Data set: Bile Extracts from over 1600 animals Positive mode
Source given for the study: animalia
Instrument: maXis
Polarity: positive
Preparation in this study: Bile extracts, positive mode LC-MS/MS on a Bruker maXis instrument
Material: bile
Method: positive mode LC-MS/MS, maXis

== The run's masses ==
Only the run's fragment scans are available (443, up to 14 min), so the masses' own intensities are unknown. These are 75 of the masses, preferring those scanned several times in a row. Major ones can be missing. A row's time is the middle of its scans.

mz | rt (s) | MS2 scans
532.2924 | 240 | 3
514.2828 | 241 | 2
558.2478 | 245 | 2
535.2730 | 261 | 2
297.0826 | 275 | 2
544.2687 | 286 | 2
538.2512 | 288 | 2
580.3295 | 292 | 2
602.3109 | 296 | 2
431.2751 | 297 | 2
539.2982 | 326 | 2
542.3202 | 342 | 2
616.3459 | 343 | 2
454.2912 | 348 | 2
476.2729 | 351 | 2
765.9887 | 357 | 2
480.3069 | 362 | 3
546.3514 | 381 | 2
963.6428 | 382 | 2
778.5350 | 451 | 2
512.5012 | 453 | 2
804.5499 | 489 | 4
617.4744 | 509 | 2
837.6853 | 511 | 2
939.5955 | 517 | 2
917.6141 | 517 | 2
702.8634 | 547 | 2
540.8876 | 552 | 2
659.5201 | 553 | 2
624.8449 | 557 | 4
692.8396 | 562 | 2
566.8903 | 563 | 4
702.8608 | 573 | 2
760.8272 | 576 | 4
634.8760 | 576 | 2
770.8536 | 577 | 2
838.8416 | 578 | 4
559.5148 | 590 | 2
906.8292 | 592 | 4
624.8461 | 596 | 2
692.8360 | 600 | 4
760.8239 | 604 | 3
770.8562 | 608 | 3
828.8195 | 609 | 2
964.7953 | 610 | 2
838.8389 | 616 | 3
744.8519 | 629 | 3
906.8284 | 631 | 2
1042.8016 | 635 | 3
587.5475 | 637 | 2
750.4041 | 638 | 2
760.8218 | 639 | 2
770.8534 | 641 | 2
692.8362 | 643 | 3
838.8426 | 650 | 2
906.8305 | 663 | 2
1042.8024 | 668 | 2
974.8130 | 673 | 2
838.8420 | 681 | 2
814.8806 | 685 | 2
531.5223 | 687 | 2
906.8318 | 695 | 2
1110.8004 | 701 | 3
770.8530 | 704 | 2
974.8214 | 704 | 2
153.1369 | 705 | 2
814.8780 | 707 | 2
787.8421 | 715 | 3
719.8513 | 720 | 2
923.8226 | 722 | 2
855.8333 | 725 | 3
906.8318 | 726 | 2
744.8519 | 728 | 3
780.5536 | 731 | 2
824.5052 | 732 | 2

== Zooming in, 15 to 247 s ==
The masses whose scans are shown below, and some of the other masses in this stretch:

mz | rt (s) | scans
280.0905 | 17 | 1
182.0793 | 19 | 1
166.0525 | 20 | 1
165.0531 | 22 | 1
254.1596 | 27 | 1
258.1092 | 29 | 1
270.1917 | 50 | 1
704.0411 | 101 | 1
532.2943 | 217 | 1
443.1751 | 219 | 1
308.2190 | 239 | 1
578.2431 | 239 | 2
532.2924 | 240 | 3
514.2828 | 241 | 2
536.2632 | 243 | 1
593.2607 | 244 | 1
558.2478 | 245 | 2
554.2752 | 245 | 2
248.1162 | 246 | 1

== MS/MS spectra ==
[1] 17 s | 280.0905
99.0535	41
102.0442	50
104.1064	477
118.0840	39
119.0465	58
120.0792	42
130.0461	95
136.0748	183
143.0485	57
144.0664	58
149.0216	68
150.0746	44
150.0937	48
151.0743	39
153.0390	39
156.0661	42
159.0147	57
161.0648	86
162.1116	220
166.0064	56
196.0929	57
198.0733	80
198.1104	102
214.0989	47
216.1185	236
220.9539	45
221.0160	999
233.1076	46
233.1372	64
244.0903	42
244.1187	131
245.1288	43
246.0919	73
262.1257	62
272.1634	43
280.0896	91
[M+Na]+ of C8H20NO6P; best candidate, uncertain: Glycero-3-phosphocholine, C[N+](C)(C)CCOP(=O)([O-])OCC(O)CO. Estimated probability 0.58.
Candidates for C8H20NO6P [M+Na]+, with the chance of each: 58% Glycero-3-phosphocholine, C[N+](C)(C)CCOP(=O)([O-])OCC(O)CO; 13% beta-glycerylphosphocholine, C[N+](C)(C)CCOP(=O)([O-])OC(CO)CO; 29% not listed
Assigned peaks: 104.1064 C5H14NO+; 130.0461 C3H9NNaO3+; 136.0748 C8H10NO+; 144.0664 C6H10NO3+; 156.0661 C7H10NO3+; 162.1116 C7H16NO3+; 198.1104 C8H17NNaO3+; 221.0160 C5H11NaO6P+; 280.0896 C8H20NNaO6P+ (precursor)

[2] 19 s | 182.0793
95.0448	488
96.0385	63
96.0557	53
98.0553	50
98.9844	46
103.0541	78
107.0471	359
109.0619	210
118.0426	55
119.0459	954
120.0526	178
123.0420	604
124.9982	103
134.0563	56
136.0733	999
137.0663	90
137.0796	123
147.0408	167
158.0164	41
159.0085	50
Ion formula C9H12NO3+; adduct and structure open. This scan alone may not settle the call. Much of the strong signal is not assigned to this ion.

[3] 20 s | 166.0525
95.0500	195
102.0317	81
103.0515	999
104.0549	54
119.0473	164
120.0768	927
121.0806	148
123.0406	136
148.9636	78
Ion formula probably C5H12NO3S+. Another ion of the same compound would help confirm this. Much of the strong signal is not assigned to this ion.

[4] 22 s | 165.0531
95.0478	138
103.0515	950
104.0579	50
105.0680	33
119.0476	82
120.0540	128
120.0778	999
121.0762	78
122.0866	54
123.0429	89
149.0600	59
Ion formula probably C9H9O3+. Much of the strong signal is not assigned to this ion.

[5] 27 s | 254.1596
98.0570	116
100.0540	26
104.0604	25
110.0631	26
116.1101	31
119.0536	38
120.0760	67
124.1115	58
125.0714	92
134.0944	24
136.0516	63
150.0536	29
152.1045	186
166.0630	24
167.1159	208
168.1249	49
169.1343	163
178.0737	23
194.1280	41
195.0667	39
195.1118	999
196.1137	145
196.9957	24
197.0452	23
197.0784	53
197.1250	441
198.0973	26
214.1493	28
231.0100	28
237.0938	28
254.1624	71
Tentatively Verpacamide A, NC(N)=NCCCC1NC(=O)C2CCCN2C1=O or a related isomer (C11H19N5O2, [M+H]+). Estimated probability 0.61.
Assigned peaks: 120.0760 C3H10N3O2+; 124.1115 C8H14N+; 125.0714 C6H9N2O+; 168.1249 C7H14N5+; 169.1343 C9H17N2O+; 194.1280 C10H16N3O+; 195.1118 C10H15N2O2+; 254.1624 C11H20N5O2+ (precursor)

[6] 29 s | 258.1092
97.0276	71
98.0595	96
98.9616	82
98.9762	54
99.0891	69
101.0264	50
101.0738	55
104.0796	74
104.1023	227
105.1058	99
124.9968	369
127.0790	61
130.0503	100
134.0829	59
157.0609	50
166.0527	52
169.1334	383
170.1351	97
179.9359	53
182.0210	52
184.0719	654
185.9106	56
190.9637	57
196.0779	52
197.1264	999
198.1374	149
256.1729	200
Ion formula probably C8H21NO6P+.

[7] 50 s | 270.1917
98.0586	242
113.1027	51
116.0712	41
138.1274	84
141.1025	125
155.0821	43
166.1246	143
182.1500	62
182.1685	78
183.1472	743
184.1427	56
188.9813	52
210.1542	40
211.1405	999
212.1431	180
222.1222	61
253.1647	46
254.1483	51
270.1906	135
Ion C12H24N5O2+, likely [M+H]+ of C12H23N5O2; structure open. Estimated probability 0.96.
Candidates for C12H23N5O2 [M+H]+, with the chance of each: 44% cyclo(L-Leu-Arg), CC(C)CC1NC(=O)C(CCCNC(=N)N)NC1=O; 7% CCC(C)C1NC(=O)C(CCCNC(=N)N)NC1=O (in silico); 49% not listed
Assigned peaks: 116.0712 C5H10NO2+; 138.1274 C9H16N+; 141.1025 C7H13N2O+; 155.0821 C7H11N2O2+; 184.1427 C9H18N3O+; 253.1647 C12H21N4O2+; 270.1906 C12H24N5O2+ (precursor)

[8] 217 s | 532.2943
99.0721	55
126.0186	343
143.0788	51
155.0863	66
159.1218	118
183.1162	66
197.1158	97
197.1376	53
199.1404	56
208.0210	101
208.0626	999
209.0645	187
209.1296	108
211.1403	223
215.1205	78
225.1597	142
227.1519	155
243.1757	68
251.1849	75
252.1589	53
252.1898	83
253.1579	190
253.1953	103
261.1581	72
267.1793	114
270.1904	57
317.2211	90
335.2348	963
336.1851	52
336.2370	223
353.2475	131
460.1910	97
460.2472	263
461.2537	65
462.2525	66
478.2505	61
Ion C26H46NO8S+, likely [M+H]+ of C26H45NO8S; structure open. Estimated probability 0.93. Likely class: Steroids and steroid derivatives.
Assigned peaks: 126.0186 C5H4NO3+; 155.0863 C12H11+; 183.1162 C14H15+; 197.1158 C11H17O3+; 208.0626 C7H14NO4S+; 252.1589 C14H22NO3+; 253.1579 C18H21O+; 253.1953 C19H25+; 270.1904 C15H28NOS+; 335.2348 C24H31O+; 336.1851 C15H30NO5S+; 461.2537 C23H41O7S+; 478.2505 C22H40NO8S+

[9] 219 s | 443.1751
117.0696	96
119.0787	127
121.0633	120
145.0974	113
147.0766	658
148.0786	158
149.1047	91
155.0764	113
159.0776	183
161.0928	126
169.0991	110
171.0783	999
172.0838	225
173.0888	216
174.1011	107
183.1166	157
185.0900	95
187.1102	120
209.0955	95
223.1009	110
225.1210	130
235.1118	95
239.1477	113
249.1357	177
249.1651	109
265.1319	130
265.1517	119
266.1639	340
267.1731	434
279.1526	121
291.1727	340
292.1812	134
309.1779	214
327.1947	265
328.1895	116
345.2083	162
Candidate ion formulas, none certain: C22H27N4O4S+ 0.10.

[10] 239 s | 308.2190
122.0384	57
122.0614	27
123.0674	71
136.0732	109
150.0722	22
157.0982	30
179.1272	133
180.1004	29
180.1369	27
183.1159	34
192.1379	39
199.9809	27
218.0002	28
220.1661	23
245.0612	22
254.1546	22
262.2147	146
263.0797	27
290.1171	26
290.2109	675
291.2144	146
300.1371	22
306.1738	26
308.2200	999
Ion C18H30NO3+, likely [M+H]+ of C18H29NO3; structure open. This scan alone may not settle the call. Estimated probability 0.70.
Candidates for C18H29NO3 [M+H]+, with the chance of each: 25% O=C(O)CC1(CN2CC3(CCCCC3)CC2=O)CCCCC1; 75% not listed
Assigned peaks: 122.0614 C7H8NO+; 180.1004 C10H14NO2+; 180.1369 C11H18NO+; 192.1379 C12H18NO+; 262.2147 C17H28NO+; 290.2109 C18H28NO2+; 308.2200 C18H30NO3+ (precursor)

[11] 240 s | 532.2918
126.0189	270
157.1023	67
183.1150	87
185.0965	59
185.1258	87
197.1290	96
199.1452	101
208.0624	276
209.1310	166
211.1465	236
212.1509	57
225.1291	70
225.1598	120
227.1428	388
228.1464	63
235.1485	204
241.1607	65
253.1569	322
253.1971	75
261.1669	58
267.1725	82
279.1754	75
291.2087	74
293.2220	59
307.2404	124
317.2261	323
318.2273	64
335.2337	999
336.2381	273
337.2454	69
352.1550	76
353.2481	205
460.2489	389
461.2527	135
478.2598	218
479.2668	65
Ion C26H46NO8S+, likely [M+H]+ of C26H45NO8S; structure open. Estimated probability 0.98.
Candidates for C26H45NO8S [M+H]+, with the chance of each: 4% CC(CCC(=O)NCCS(=O)(=O)O)C1CCC2(O)C3C(O)CC4CC(O)CC(O)C4(C)C3CCC12C; 3% CC(CCC(=O)NCCS(=O)(=O)O)C1CCC2C3C(O)C(O)C4CC(O)CCC4(C)C3CC(O)C12C (in silico); 3% CC(CCC(=O)NCCS(=O)(=O)O)C1CCC2C3C(O)CC4CC(O)CC(O)C4(C)C3CC(O)C12C (in silico); 90% not listed
Assigned peaks: 126.0189 C5H4NO3+; 157.1023 C12H13+; 183.1150 C14H15+; 185.0965 C13H13O+; 208.0624 C7H14NO4S+; 209.1310 C16H17+; 211.1465 C16H19+; 227.1428 C16H19O+; 235.1485 C18H19+; 253.1569 C18H21O+; 267.1725 C19H23O+; 291.2087 C22H27+; 307.2404 C23H31+; 335.2337 C24H31O+; 460.2489 C26H38NO4S+; 478.2598 C26H40NO5S+; 479.2668 C23H43O8S+

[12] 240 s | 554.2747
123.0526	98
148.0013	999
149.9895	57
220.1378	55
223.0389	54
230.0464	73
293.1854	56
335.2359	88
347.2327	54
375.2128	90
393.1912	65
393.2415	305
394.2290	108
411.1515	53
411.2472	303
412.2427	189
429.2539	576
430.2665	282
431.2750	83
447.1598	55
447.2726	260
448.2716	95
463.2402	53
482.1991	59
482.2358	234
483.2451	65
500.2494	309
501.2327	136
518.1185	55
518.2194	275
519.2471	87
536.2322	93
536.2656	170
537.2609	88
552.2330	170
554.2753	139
Ion C26H45NNaO8S+, likely [M+Na]+ of C26H45NO8S; structure open. Estimated probability 0.89. Likely class: Steroids and steroid derivatives.
Assigned peaks: 220.1378 C10H22NO2S+; 431.2750 C24H40NaO5+; 483.2451 C25H39O7S+; 536.2656 C26H43NNaO7S+; 554.2753 C26H45NNaO8S+ (precursor)

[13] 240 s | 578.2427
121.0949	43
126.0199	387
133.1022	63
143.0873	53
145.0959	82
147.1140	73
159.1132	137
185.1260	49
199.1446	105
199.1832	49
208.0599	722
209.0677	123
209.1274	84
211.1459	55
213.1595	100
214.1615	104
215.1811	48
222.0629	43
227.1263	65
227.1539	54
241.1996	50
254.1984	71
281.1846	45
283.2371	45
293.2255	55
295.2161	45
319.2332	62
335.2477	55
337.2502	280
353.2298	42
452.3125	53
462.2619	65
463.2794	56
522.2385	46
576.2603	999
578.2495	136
Ion formula C26H44NO9S2+; adduct and structure open. Estimated probability 0.97.
Assigned peaks: 126.0199 C5H4NO3+; 133.1022 C10H13+; 143.0873 C8H15S+; 208.0599 C10H10NO4+; 211.1459 C16H19+; 214.1615 C12H24NS+; 222.0629 C8H16NO2S2+; 227.1263 C12H19O4+; 241.1996 C15H29S+; 293.2255 C22H29+; 337.2502 C24H33O+; 578.2495 C26H44NO9S2+ (precursor)

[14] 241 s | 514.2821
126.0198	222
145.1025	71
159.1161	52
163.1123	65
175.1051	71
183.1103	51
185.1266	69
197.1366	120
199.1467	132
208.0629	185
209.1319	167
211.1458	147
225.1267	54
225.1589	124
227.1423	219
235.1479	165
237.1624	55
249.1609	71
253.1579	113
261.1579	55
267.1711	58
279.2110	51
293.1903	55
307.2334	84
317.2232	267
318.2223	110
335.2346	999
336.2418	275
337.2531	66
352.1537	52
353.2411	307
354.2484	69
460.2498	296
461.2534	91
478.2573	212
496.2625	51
Elutes with scan 11, and together they fit one molecule, C26H45NO8S, as [M+H]+ there and [M+H-H2O]+ here. So this ion is probably C26H44NO7S+.
Candidates for C26H43NO7S [M+H]+, with the chance of each: 49% 7-oxo-taurodeoxycholate, CC(CCC(=O)NCCS(=O)(=O)O)C1CCC2C3C(=O)CC4CC(O)CCC4(C)C3CC(O)C12C; 3% CC(CCC(=O)NCCS(=O)(=O)O)C1CCC23C4C(CC(O)C12C)C1(C)CCC(O)CC1CC43O; 48% not listed
Assigned peaks: 126.0198 C5H4NO3+; 145.1025 C11H13+; 159.1161 C12H15+; 163.1123 C11H15O+; 197.1366 C12H21S+; 199.1467 C15H19+; 208.0629 C7H14NO4S+; 209.1319 C16H17+; 211.1458 C16H19+; 225.1267 C16H17O+; 227.1423 C16H19O+; 235.1479 C18H19+; 237.1624 C18H21+; 249.1609 C19H21+; 253.1579 C18H21O+; 293.1903 C18H29OS+; 317.2232 C24H29+; 335.2346 C24H31O+; 460.2498 C26H38NO4S+; 478.2573 C26H40NO5S+

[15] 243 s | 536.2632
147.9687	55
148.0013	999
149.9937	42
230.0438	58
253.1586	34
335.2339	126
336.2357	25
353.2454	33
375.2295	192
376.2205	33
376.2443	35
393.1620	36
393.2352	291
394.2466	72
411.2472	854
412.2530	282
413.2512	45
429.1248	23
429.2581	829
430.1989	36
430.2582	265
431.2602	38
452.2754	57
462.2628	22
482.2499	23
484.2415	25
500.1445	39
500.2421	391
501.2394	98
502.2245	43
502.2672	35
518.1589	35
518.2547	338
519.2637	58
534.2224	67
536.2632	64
[M+Na]+ of C26H43NO7S; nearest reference CC(CCC(=O)NCCS(=O)(=O)O)C1CCC2C3C(O)CC4CC(=O)CCC4(C)C3CC(O)C12C, or a close isomer.
Assigned peaks: 411.2472 C24H36NaO4+; 518.2547 C26H41NNaO6S+; 536.2632 C26H43NNaO7S+ (precursor)

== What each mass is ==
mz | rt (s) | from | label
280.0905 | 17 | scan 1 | tentatively Glycero-3-phosphocholine, C8H20NO6P [M+Na]+
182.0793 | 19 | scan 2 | probably C9H12NO3+ (the spectrum may be mixed)
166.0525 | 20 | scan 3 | tentatively C5H12NO3S+ (the spectrum may be mixed)
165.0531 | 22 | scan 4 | tentatively C9H9O3+ (the spectrum may be mixed)
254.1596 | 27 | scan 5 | tentatively Verpacamide A or an isomer, C11H19N5O2 [M+H]+
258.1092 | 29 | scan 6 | tentatively C8H21NO6P+
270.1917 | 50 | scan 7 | probably C12H23N5O2 [M+H]+
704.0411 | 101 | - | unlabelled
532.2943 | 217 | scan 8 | probably C26H45NO8S [M+H]+
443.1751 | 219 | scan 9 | unlabelled
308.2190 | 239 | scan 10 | probably C18H29NO3 [M+H]+
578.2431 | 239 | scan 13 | C26H44NO9S2+
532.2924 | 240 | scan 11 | probably C26H45NO8S [M+H]+
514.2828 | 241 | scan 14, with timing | probably [M+H]+ of the molecule that gives 536.2632 (C26H43NO7S)
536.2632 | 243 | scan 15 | tentatively CC(CCC(=O)NCCS(=O)(=O)O)C1CCC2C3C(O)CC4CC(=O)CCC4(C)C3CC(O)C12C or an isomer, C26H43NO7S [M+Na]+
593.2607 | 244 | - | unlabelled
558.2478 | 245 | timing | probably [M+2Na-H]+ of the molecule that gives 536.2632 (C26H43NO7S)
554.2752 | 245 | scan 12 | probably C26H45NO8S [M+Na]+
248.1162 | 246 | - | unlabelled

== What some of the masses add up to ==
- At 243 s, 3 masses probably come from one molecule, tentatively CC(CCC(=O)NCCS(=O)(=O)O)C1CCC2C3C(O)CC4CC(=O)CCC4(C)C3CC(O)C12C or an isomer (C26H43NO7S): 536.2632 [M+Na]+, 514.2828 [M+H]+ and 558.2478 [M+2Na-H]+.